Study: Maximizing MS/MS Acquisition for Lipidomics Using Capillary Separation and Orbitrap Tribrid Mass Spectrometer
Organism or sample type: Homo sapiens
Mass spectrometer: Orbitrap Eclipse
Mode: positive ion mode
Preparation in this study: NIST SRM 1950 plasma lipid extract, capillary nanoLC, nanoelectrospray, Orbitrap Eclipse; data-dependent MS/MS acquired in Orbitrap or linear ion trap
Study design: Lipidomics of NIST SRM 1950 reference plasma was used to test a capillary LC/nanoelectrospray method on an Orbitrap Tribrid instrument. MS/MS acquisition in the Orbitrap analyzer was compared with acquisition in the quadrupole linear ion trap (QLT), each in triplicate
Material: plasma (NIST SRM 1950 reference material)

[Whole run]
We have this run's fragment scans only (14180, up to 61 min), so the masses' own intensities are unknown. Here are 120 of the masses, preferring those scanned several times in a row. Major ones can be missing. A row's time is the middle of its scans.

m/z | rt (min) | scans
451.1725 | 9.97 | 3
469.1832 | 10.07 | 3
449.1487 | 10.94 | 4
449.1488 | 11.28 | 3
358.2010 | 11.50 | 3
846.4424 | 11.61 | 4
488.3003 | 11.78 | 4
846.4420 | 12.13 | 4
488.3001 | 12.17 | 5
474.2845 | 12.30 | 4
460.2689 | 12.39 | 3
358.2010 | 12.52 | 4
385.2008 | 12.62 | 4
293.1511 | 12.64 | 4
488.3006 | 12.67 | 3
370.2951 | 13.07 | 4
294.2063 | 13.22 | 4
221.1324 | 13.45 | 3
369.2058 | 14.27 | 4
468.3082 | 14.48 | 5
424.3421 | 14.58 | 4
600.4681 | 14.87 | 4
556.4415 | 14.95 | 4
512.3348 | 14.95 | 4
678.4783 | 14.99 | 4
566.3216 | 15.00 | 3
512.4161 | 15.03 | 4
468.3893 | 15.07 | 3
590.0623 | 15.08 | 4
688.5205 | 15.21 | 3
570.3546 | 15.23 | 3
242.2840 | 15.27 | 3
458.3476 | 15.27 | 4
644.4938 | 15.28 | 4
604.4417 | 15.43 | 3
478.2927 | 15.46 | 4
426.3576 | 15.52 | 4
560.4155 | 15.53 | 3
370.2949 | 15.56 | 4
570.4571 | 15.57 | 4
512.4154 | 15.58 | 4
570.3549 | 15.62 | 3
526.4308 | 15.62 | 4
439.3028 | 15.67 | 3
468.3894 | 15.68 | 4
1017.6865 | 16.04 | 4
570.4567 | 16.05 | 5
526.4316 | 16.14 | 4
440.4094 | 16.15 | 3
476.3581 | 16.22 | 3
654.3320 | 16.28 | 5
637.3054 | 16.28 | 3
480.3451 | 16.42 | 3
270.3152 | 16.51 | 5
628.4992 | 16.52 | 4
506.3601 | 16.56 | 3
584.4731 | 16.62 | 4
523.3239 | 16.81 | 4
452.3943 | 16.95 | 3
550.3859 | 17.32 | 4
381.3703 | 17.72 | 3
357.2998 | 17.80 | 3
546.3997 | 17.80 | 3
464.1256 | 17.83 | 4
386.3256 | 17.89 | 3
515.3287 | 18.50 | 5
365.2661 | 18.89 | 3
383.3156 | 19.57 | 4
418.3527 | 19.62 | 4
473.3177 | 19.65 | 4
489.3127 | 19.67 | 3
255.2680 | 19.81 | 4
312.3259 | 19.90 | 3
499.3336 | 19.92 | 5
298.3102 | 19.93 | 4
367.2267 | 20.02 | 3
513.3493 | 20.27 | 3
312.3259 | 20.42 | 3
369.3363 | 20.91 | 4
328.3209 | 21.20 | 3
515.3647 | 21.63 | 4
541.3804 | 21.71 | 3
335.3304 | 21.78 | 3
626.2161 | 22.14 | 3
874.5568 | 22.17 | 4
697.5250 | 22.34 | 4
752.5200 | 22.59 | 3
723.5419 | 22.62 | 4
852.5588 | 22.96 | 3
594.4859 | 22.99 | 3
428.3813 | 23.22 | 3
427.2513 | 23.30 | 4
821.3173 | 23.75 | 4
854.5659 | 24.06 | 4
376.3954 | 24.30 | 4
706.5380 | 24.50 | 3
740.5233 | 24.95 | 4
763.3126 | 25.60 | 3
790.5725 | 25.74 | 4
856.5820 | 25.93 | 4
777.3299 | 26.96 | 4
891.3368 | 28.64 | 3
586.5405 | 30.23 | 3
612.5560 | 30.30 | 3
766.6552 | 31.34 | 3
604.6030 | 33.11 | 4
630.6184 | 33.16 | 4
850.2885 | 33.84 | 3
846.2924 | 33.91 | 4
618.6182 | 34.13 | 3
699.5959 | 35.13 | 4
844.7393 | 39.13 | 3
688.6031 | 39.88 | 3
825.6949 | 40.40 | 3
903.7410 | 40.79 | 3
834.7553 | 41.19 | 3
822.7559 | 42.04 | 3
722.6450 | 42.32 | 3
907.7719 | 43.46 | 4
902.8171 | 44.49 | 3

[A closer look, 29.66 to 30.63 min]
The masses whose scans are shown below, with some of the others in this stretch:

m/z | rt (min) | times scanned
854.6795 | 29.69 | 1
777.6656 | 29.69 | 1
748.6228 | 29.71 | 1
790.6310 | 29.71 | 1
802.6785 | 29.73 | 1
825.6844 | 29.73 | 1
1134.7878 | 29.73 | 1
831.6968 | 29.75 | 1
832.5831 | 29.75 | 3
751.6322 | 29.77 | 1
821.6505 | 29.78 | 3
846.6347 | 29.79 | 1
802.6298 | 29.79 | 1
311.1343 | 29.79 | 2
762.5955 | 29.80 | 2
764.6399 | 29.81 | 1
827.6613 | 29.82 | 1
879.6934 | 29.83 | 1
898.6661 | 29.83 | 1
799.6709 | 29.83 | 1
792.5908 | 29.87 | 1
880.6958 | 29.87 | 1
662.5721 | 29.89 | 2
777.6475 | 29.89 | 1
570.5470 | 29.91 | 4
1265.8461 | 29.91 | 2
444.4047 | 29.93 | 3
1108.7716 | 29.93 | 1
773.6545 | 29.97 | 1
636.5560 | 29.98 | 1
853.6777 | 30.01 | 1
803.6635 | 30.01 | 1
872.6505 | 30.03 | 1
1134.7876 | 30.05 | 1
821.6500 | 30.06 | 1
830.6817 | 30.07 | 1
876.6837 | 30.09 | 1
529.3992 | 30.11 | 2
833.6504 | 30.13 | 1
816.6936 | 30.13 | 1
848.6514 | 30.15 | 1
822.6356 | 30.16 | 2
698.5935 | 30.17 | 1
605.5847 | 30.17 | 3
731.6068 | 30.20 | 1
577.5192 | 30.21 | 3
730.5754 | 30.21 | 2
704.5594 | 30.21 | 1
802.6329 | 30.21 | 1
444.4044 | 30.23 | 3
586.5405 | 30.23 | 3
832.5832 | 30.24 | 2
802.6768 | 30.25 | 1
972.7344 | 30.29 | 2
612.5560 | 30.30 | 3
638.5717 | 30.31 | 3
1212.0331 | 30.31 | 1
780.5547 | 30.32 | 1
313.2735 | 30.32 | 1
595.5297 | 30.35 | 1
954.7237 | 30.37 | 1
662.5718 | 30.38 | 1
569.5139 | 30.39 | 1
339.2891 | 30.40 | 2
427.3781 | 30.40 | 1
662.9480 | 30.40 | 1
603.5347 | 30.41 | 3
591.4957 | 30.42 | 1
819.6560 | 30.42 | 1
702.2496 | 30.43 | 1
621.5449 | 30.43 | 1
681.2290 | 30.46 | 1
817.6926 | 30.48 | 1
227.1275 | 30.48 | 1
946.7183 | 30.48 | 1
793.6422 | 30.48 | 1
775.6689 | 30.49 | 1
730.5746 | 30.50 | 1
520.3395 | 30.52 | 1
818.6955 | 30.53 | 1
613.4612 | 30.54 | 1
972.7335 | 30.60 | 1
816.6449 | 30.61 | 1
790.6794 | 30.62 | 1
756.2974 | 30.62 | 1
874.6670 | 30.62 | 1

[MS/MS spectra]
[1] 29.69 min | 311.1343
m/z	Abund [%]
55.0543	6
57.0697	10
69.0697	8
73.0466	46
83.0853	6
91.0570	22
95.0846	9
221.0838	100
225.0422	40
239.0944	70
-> Likely siloxane background ion.

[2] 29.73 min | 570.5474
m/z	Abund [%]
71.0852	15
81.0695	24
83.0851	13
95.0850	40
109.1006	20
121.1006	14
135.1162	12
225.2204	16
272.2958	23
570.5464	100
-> By mass alone: 135.1162 C10H15+, 121.1006 C9H13+, 109.1006 C8H13+, 95.0850 C7H11+, 83.0851 C6H11+, 81.0695 C6H9+, 71.0852 C5H11+. No formula scored well. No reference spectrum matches.

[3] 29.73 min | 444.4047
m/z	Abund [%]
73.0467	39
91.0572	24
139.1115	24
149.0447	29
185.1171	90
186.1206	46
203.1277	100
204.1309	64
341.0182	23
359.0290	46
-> C26H54NO4+; most likely C26H50O4 as [M+NH4]+. No structure assigned. Much of the strong signal is not assigned to this ion.

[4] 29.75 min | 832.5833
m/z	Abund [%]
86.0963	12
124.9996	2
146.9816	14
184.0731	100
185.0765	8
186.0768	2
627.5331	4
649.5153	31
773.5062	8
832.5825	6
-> Ion formula probably C46H84NNaO8P+. Likely class: Glycerophospholipids.
Peak assignments: 86.0963 C5H12N+ | 146.9816 C2H5NaO4P+ | 627.5331 C41H71O4+ | 773.5062 C43H75NaO8P+ (loss of C3H9N) | 832.5825 precursor

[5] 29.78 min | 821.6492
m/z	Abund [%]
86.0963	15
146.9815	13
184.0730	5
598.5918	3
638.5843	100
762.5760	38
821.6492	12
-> C46H91N2NaO6P+; most likely C46H91N2O6P as [M+Na]+. No structure assigned. Likely class: Sphingolipids.
Peak assignments: 86.0963 C5H12N+ | 146.9815 C2H5NaO4P+ | 762.5760 C43H82NNaO6P+ (loss of C3H9N) | 821.6492 precursor

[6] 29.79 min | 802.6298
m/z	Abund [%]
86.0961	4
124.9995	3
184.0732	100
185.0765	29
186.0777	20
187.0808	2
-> Level 3: PC 37:1 | C45H88NO8P | [M+H]+.
Peak assignments: 86.0961 C5H12N+ | 184.0732 C5H15NO4P+

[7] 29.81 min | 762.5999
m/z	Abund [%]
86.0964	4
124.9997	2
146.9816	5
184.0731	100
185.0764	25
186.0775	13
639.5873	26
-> C42H85NO8P+; most likely C42H84NO8P as [M+H]+. No structure assigned. Likely class: Glycerophospholipids.
Peak assignments: 184.0731 C5H15NO4P+

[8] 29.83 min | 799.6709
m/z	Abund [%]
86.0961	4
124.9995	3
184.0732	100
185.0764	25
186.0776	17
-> Comes out with scan 5, and the two masses fit one molecule, C46H91N2O6P, as [M+Na]+ there and [M+H]+ here. sphingomyelin; SM 41:2;O2; C46H91N2O6P; [M+H]+. Only the total of carbons and double bonds is known.
Peak assignments: 86.0961 C5H12N+ | 184.0732 C5H15NO4P+ | 186.0776 C11H10N2O+•

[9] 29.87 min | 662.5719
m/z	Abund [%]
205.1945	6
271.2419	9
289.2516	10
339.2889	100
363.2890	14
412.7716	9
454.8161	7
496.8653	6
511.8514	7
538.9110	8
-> Level 3: DG 18:1_20:3 | C41H72O5 | [M+NH4]+. Chain lengths come from the fragments; sn-positions and double-bond positions are open.
Peak assignments: 205.1945 C15H25+ | 271.2419 C20H31+ | 289.2516 C20H33O+ | 339.2889 C21H39O3+ | 363.2890 C23H39O3+

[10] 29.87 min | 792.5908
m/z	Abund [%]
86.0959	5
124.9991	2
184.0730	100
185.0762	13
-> [M+H]+ of PC O-38:6, C46H82NO7P (rule-based lipid annotation).
Peak assignments: 86.0959 C5H12N+ | 184.0730 C5H15NO4P+

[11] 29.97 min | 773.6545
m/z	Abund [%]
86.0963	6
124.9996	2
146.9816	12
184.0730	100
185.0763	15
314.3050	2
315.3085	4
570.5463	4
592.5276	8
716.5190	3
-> [M+H]+ of SM 39:1;O2, C44H89N2O6P.
Peak assignments: 86.0963 C5H12N+ | 184.0730 C5H15NO4P+

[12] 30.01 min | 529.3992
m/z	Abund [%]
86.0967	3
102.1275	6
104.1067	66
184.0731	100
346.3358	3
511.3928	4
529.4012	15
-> By mass alone: 104.1067 C5H14NO+, 102.1275 C6H16N+. Possible markers: 104.1067 (choline). Formula candidates: C32H53N2O4+, score 0.39. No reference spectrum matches.

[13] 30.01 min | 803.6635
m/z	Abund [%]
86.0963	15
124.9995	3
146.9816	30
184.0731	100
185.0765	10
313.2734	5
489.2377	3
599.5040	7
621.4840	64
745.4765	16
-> C45H92N2O7P+; most likely C45H88NO7P as [M+NH4]+. No structure assigned. Likely class: Glycerophospholipids.
Peak assignments: 86.0963 C5H12N+ | 184.0731 C5H15NO4P+ | 313.2734 C19H37O3+ | 621.4840 C34H70O7P+ (loss of C11H22N2)

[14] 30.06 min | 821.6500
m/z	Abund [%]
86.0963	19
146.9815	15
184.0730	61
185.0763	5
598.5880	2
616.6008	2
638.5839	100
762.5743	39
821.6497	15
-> C46H91N2NaO6P+; most likely C46H91N2O6P as [M+Na]+. No structure assigned. Likely class: Sphingolipids.
Peak assignments: 86.0963 C5H12N+ | 146.9815 C2H5NaO4P+ | 762.5743 C43H82NNaO6P+ (loss of C3H9N) | 821.6497 precursor

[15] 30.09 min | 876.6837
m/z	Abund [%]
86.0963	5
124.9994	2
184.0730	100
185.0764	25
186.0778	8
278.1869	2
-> ether phosphatidylcholine; PC O-44:6; C52H94NO7P; [M+H]+. Sum composition; the individual chains are not resolved.
Peak assignments: 86.0963 C5H12N+ | 184.0730 C5H15NO4P+

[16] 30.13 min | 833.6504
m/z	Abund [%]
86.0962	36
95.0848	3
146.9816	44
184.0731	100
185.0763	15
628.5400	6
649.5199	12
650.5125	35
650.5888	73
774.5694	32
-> Ion formula C47H91N2NaO6P+; adduct and structure open. Likely class: Sphingolipids.
Peak assignments: 86.0962 C5H12N+ | 146.9816 C2H5NaO4P+ | 649.5199 C39H72NO4P+•

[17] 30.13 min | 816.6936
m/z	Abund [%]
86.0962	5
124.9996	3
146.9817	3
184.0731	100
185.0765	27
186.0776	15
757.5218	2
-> Comes out with scan 14, and the two masses fit one molecule, C46H91N2O6P, as [M+Na]+ there and [M+NH4]+ here. Likely the lipid SM 41:2;O2 (C46H91N2O6P, [M+NH4]+). This ion alone may not settle the call.
Peak assignments: 86.0962 C5H12N+ | 184.0731 C5H15NO4P+

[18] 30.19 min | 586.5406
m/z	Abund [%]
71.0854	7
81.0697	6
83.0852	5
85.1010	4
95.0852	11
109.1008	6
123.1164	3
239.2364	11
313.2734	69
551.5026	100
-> Level 3: DG 16:0_16:0 | C35H68O5 | [M+NH4]+. The spectrum gives chain length, not branching or attachment site.
Peak assignments: 71.0854 C5H11+ | 81.0697 C6H9+ | 83.0852 C6H11+ | 85.1010 C6H13+ | 95.0852 C7H11+ | 109.1008 C8H13+ | 239.2364 C16H31O+ | 313.2734 C19H37O3+ | 551.5026 C35H67O4+ (loss of H2O + NH3)

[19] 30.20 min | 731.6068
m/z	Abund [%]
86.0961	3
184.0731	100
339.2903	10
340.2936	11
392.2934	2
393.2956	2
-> SM 36:1;O2, C41H83N2O6P, [M+H]+; sphingomyelin by its class-specific fragments.
Peak assignments: 184.0731 C5H15NO4P+

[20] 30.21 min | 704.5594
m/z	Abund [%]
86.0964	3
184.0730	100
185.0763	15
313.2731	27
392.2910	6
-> Level 3: PC O-31:1 | C39H78NO7P | [M+H]+. Sum composition; the individual chains are not resolved.
Peak assignments: 184.0730 C5H15NO4P+ | 313.2731 C19H37O3+ | 392.2910 C20H43NO4P+

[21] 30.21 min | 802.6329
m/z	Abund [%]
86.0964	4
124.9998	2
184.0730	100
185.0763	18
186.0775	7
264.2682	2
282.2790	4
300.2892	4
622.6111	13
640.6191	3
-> Level 3: PC 37:1 | C45H88NO8P | [M+H]+.
Peak assignments: 184.0730 C5H15NO4P+ | 282.2790 C18H36NO+ | 622.6111 C40H80NO3+ (loss of C5H9O5P)

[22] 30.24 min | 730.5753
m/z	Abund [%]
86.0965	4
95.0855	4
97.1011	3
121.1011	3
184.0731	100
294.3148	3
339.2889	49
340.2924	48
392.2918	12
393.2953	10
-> Ion formula C41H81NO7P+; adduct and structure open. Likely class: Glycerophospholipids.
Peak assignments: 86.0965 C5H12N+ | 184.0731 C5H15NO4P+ | 339.2889 C21H39O3+ | 392.2918 C20H43NO4P+

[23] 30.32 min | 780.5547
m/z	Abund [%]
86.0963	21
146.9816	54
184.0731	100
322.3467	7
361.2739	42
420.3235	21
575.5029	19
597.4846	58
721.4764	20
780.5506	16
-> Likely the lipid PC 36:5 (C44H78NO8P, [M+H]+).
Peak assignments: 86.0963 C5H12N+ | 184.0731 C5H15NO4P+ | 322.3467 C22H44N+ | 361.2739 C23H37O3+ | 575.5029 C37H67O4+ | 721.4764 C41H70O8P+ (loss of C3H9N) | 780.5506 precursor

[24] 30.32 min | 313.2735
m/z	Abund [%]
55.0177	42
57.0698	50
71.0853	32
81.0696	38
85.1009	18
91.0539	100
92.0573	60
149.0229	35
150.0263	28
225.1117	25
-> Ion formula C19H37O3+; adduct and structure open. Possibly formed in the source.
Peak assignments: 55.0177 C3H3O+ | 57.0698 C4H9+ | 71.0853 C5H11+ | 81.0696 C6H9+ | 85.1009 C6H13+ | 91.0539 C7H7+

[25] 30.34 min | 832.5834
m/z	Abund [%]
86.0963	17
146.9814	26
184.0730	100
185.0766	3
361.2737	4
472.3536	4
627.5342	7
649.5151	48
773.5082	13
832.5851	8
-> Ion formula probably C46H84NNaO8P+. Likely class: Glycerophospholipids.
Peak assignments: 86.0963 C5H12N+ | 146.9814 C2H5NaO4P+ | 361.2737 C23H37O3+ | 627.5342 C41H71O4+ | 773.5082 C43H75NaO8P+ (loss of C3H9N) | 832.5851 precursor

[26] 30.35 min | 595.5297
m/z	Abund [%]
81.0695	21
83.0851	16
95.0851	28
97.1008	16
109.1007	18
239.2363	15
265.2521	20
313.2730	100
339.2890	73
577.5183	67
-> Ion formula probably C37H71O5+. This ion alone may not settle the call.
Peak assignments: 81.0695 C6H9+ | 83.0851 C6H11+ | 95.0851 C7H11+ | 97.1008 C7H13+ | 109.1007 C8H13+ | 239.2363 C16H31O+ | 265.2521 C18H33O+ | 313.2730 C19H37O3+ | 339.2890 C21H39O3+ | 577.5183 C37H69O4+ (loss of H2O)

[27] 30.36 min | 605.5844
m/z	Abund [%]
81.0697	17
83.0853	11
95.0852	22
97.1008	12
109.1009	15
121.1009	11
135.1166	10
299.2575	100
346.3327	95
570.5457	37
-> Precursor loses H2O + NH3 to 570.5457. By mass alone: 135.1166 C10H15+, 121.1009 C9H13+, 109.1009 C8H13+, 97.1008 C7H13+, 95.0852 C7H11+, 83.0853 C6H11+, 81.0697 C6H9+. No formula scored well. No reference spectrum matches.

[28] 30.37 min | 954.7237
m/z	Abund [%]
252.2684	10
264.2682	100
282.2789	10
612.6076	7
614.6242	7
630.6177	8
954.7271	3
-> Tentatively the lipid Hex2Cer 42:2;O2 (C54H101NO13, [M+H-H2O]+).
Peak assignments: 252.2684 C17H34N+ | 264.2682 C18H34N+ | 282.2789 C18H36NO+ | 612.6076 C42H78NO+ | 630.6177 C42H80NO2+ | 954.7271 precursor

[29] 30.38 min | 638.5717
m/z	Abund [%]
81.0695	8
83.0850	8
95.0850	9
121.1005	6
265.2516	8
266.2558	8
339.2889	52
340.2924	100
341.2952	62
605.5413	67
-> Ion formula C39H76NO5+; adduct and structure open.

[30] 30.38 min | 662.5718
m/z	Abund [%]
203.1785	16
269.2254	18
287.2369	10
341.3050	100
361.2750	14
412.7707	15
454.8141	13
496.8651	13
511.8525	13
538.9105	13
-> Ion formula probably C41H76NO5+.
Peak assignments: 203.1785 C15H23+ | 269.2254 C20H29+ | 287.2369 C20H31O+ | 341.3050 C21H41O3+ | 361.2750 C26H35N+•

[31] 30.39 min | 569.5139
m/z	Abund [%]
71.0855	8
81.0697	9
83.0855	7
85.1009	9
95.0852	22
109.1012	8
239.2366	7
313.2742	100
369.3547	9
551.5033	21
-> Ion formula C35H69O5+; adduct and structure open.

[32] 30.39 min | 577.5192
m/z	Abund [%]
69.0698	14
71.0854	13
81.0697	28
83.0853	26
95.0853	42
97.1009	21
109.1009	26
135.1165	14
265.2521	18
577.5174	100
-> Ion formula C37H69O4+; adduct and structure open. Likely class: Glycerolipids.
Peak assignments: 69.0698 C5H9+ | 71.0854 C5H11+ | 81.0697 C6H9+ | 83.0853 C6H11+ | 95.0853 C7H11+ | 97.1009 C7H13+ | 109.1009 C8H13+ | 135.1165 C10H15+ | 265.2521 C18H33O+ | 577.5174 precursor

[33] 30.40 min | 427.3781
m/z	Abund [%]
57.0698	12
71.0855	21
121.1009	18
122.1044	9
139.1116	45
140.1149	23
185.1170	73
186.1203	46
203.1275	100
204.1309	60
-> C26H51O4+; most likely C26H50O4 as [M+H]+. No structure assigned. Likely class: Fatty Acyls.
Ranked candidates for C26H50O4 [M+H]+: bis (2ethylhexyl) sebacate, CCCCC(CC)COC(=O)CCCCCCCCC(=O)OCC(CC)CCCC (10%) | Dioctyl sebacate, CCCCCCCCOC(=O)CCCCCCCCC(=O)OCCCCCCCC (10%) | bis(6-methylheptyl) decanedioate, CC(C)CCCCCOC(=O)CCCCCCCCC(=O)OCCCCCC(C)C (3%) | other (77%)
Peak assignments: 57.0698 C4H9+ | 71.0855 C5H11+ | 121.1009 C9H13+ | 139.1116 C9H15O+ | 185.1170 C10H17O3+ | 203.1275 C10H19O4+

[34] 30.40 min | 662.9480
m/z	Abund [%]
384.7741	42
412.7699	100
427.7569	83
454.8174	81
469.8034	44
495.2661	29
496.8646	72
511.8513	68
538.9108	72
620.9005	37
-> Likely inorganic or metal-containing ion.

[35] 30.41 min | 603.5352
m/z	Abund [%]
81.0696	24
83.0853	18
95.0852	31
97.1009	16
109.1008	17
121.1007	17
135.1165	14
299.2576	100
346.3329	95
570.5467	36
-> C39H71O4+; most likely C39H72O5 as [M+H-H2O]+. No structure assigned.
Peak assignments: 81.0696 C6H9+ | 83.0853 C6H11+ | 95.0852 C7H11+ | 97.1009 C7H13+ | 109.1008 C8H13+ | 121.1007 C9H13+ | 135.1165 C10H15+ | 299.2576 C18H35O3+

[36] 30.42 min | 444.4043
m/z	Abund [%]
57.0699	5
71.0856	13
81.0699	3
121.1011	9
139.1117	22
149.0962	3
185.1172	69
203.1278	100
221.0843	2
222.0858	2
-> Ion formula C26H54NO4+; adduct and structure open. Likely class: Fatty Acyls.
Peak assignments: 57.0699 C4H9+ | 71.0856 C5H11+ | 121.1011 C9H13+ | 139.1117 C9H15O+ | 185.1172 C10H17O3+ | 203.1278 C10H19O4+

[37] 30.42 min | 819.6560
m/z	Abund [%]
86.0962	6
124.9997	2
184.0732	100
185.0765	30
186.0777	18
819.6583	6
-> C45H92N2O8P+; most likely C45H88NO8P as [M+NH4]+. No structure assigned.
Peak assignments: 86.0962 C5H12N+ | 184.0732 C5H15NO4P+ | 819.6583 precursor

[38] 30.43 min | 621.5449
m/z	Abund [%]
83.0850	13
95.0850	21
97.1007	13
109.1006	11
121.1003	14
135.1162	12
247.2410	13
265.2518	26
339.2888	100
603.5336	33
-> Ion formula probably C39H73O5+.
Peak assignments: 83.0850 C6H11+ | 95.0850 C7H11+ | 97.1007 C7H13+ | 109.1006 C8H13+ | 121.1003 C9H13+ | 135.1162 C10H15+ | 247.2410 C18H31+ | 265.2518 C18H33O+ | 339.2888 C21H39O3+ | 603.5336 C39H71O4+ (loss of H2O)

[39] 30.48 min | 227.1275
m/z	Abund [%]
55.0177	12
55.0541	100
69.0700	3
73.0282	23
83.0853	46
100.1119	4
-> C12H19O4+; most likely C12H18O4 as [M+H]+. No structure assigned.
Ranked candidates for C12H18O4 [M+H]+: 1,6-Bis(acryloyloxy)hexane, C=CC(=O)OCCCCCCOC(=O)C=C (49%) | (3-methyl-5-prop-2-enoyloxypentyl) prop-2-enoate, C=CC(=O)OCCC(C)CCOC(=O)C=C (7%) | 2-prop-2-enoyloxyhexyl prop-2-enoate, C=CC(=O)OCC(CCCC)OC(=O)C=C (4%) | 5-prop-2-enoyloxyhexyl prop-2-enoate, C=CC(=O)OCCCCC(C)OC(=O)C=C (4%) | other (36%)
Peak assignments: 55.0177 C3H3O+ (loss of C9H16O3) | 55.0541 C4H7+ (loss of C8H12O4) | 73.0282 C3H5O2+ (loss of C9H14O2) | 83.0853 C6H11+ (loss of C6H8O4)

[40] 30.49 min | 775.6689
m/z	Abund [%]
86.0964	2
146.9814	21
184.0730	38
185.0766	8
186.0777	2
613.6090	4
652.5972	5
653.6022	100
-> Ion formula probably C44H92N2O6P+.

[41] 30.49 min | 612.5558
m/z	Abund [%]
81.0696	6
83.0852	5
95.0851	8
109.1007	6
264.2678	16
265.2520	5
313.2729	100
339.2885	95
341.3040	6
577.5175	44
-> Fragments are those of a diacylglycerol. Mass fits DG 16:0_18:1, C37H70O5, as [M+NH4]+.
Peak assignments: 81.0696 C6H9+ | 83.0852 C6H11+ | 95.0851 C7H11+ | 109.1007 C8H13+ | 264.2678 C18H34N+ | 265.2520 C18H33O+ | 313.2729 C19H37O3+ | 339.2885 C21H39O3+ | 341.3040 C21H41O3+ | 577.5175 C37H69O4+ (loss of H2O + NH3)

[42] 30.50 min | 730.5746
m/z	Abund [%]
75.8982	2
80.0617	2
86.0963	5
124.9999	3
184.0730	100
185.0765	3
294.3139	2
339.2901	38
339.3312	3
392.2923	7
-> Ion formula C41H81NO7P+; adduct and structure open. Likely class: Glycerophospholipids.
Peak assignments: 86.0963 C5H12N+ | 184.0730 C5H15NO4P+ | 339.2901 C24H37N+•

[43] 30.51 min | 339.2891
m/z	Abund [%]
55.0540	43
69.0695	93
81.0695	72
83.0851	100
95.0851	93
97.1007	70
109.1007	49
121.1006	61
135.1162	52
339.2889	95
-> Ion formula C21H39O3+; adduct and structure open. Likely class: Glycerolipids.
Peak assignments: 55.0540 C4H7+ | 69.0695 C5H9+ | 81.0695 C6H9+ | 83.0851 C6H11+ | 95.0851 C7H11+ | 97.1007 C7H13+ | 109.1007 C8H13+ | 121.1006 C9H13+ | 135.1162 C10H15+ | 339.2889 precursor

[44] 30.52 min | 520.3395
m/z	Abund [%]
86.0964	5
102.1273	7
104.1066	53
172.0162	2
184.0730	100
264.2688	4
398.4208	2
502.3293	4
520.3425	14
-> Fragments are those of a lysophosphatidylcholine. Mass fits LPC 18:2, C26H50NO7P, as [M+H]+.
Peak assignments: 86.0964 C5H12N+ | 102.1273 C6H16N+ | 104.1066 C5H14NO+ | 184.0730 C5H15NO4P+ | 520.3425 precursor

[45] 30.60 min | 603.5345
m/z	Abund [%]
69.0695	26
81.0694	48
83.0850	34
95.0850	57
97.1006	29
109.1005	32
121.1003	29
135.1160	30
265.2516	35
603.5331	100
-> C39H71O4+; most likely C39H72O5 as [M+H-H2O]+. No structure assigned. Likely class: Glycerolipids.
Peak assignments: 69.0695 C5H9+ | 81.0694 C6H9+ | 83.0850 C6H11+ | 95.0850 C7H11+ | 97.1006 C7H13+ | 109.1005 C8H13+ | 121.1003 C9H13+ | 135.1160 C10H15+ | 265.2516 C18H33O+ | 603.5331 precursor

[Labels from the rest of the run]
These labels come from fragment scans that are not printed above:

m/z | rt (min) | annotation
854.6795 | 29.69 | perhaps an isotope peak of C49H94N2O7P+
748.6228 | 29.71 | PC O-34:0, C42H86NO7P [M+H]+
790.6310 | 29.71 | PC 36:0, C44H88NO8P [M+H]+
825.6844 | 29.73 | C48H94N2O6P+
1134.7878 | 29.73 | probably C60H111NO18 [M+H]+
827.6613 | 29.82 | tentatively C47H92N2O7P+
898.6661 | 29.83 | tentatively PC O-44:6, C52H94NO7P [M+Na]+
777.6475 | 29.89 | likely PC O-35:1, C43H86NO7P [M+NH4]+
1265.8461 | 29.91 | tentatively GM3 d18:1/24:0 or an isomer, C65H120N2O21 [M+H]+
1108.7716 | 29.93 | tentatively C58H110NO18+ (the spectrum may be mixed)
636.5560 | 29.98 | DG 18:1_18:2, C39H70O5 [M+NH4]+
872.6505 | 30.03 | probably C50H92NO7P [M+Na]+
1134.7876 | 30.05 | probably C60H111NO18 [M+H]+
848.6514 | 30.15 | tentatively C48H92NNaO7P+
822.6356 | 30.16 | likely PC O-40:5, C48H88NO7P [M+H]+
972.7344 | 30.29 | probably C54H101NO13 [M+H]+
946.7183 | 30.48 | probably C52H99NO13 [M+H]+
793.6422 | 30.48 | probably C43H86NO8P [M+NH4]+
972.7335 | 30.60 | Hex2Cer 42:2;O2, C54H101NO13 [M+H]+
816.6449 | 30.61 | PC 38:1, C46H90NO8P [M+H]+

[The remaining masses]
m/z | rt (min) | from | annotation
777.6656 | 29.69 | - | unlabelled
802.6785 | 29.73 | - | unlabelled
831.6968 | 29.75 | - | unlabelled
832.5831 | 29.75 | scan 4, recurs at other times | tentatively C46H84NNaO8P+ (perhaps background, or a peak's tail)
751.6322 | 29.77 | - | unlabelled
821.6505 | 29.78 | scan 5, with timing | probably [M+Na]+ of the molecule that gives 799.6709 (SM 41:2;O2)
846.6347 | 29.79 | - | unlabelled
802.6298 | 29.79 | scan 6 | PC 37:1, C45H88NO8P [M+H]+
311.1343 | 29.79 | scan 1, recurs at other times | probably a siloxane background ion (perhaps background, or a peak's tail)
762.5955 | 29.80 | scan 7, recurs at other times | probably C42H84NO8P [M+H]+ (perhaps background, or a peak's tail)
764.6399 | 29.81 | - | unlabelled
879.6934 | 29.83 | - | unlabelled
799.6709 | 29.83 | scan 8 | SM 41:2;O2, C46H91N2O6P [M+H]+
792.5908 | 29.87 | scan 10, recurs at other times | PC O-38:6, C46H82NO7P [M+H]+ (perhaps background, or a peak's tail)
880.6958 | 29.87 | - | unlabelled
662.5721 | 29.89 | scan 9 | DG 18:1_20:3, C41H72O5 [M+NH4]+
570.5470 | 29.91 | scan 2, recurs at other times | unlabelled (perhaps background, or a peak's tail)
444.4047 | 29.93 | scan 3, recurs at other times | probably C26H50O4 [M+NH4]+ (the spectrum may be mixed) (perhaps background, or a peak's tail)
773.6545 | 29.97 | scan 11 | SM 39:1;O2, C44H89N2O6P [M+H]+
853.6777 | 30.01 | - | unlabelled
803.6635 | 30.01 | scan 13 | probably C45H88NO7P [M+NH4]+
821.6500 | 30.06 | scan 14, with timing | probably [M+Na]+ of the molecule that gives 816.6936 (likely SM 41:2;O2)
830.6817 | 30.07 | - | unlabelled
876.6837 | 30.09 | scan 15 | PC O-44:6, C52H94NO7P [M+H]+
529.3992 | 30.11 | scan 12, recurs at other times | unlabelled (perhaps background, or a peak's tail)
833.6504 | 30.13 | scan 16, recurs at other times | C47H91N2NaO6P+ (perhaps background, or a peak's tail)
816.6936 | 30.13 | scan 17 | likely SM 41:2;O2, C46H91N2O6P [M+NH4]+
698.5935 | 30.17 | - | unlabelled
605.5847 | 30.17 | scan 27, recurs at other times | unlabelled (perhaps background, or a peak's tail)
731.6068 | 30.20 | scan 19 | SM 36:1;O2, C41H83N2O6P [M+H]+
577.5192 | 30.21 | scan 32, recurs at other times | C37H69O4+ (perhaps background, or a peak's tail)
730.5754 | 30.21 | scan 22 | C41H81NO7P+
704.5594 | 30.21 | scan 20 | PC O-31:1, C39H78NO7P [M+H]+
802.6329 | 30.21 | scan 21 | PC 37:1, C45H88NO8P [M+H]+
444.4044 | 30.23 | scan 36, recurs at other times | C26H54NO4+ (perhaps background, or a peak's tail)
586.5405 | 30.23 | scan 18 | DG 16:0_16:0, C35H68O5 [M+NH4]+
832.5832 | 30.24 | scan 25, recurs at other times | tentatively C46H84NNaO8P+ (perhaps background, or a peak's tail)
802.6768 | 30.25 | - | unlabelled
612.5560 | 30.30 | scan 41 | DG 16:0_18:1, C37H70O5 [M+NH4]+
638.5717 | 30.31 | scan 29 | probably C39H76NO5+
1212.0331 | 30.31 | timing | probably [2M+Na]+ of the molecule that gives 612.5560 (DG 16:0_18:1)
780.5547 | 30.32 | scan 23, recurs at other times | likely PC 36:5, C44H78NO8P [M+H]+ (perhaps background, or a peak's tail)
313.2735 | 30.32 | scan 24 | probably C19H37O3+
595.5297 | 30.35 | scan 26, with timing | probably [M+H]+ of the molecule that gives 612.5560 (DG 16:0_18:1)
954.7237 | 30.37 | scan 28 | tentatively Hex2Cer 42:2;O2, C54H101NO13 [M+H-H2O]+
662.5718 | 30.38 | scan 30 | tentatively C41H76NO5+
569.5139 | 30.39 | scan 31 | probably C35H69O5+
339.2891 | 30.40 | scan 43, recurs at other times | C21H39O3+ (perhaps background, or a peak's tail)
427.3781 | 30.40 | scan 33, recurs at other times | probably C26H50O4 [M+H]+ (perhaps background, or a peak's tail)
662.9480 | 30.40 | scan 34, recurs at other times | probably an inorganic or metal-containing ion (perhaps background, or a peak's tail)
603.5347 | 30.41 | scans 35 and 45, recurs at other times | probably C39H72O5 [M+H-H2O]+ (perhaps background, or a peak's tail)
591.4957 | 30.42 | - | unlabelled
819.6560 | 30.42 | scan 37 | probably C45H88NO8P [M+NH4]+
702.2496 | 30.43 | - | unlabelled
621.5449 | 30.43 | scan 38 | tentatively C39H73O5+
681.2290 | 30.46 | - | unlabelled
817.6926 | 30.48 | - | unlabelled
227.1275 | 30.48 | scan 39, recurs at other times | probably C12H18O4 [M+H]+ (perhaps background, or a peak's tail)
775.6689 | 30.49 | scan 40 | tentatively C44H92N2O6P+
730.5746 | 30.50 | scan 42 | C41H81NO7P+
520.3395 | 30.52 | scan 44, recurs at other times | LPC 18:2, C26H50NO7P [M+H]+ (perhaps background, or a peak's tail)
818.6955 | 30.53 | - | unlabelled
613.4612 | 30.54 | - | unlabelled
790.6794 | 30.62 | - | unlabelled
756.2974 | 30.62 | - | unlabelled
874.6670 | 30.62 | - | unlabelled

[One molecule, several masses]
- At 29.83 min, 2 masses probably come from one molecule, SM 41:2;O2 (C46H91N2O6P): 799.6709 [M+H]+ and 821.6505 [M+Na]+.
- At 30.13 min, 2 masses probably come from one molecule, likely SM 41:2;O2 (C46H91N2O6P): 816.6936 [M+NH4]+ and 821.6500 [M+Na]+.
- At 30.30 min, 3 masses probably come from one molecule, DG 16:0_18:1 (C37H70O5): 612.5560 [M+NH4]+, 595.5297 [M+H]+ and 1212.0331 [2M+Na]+.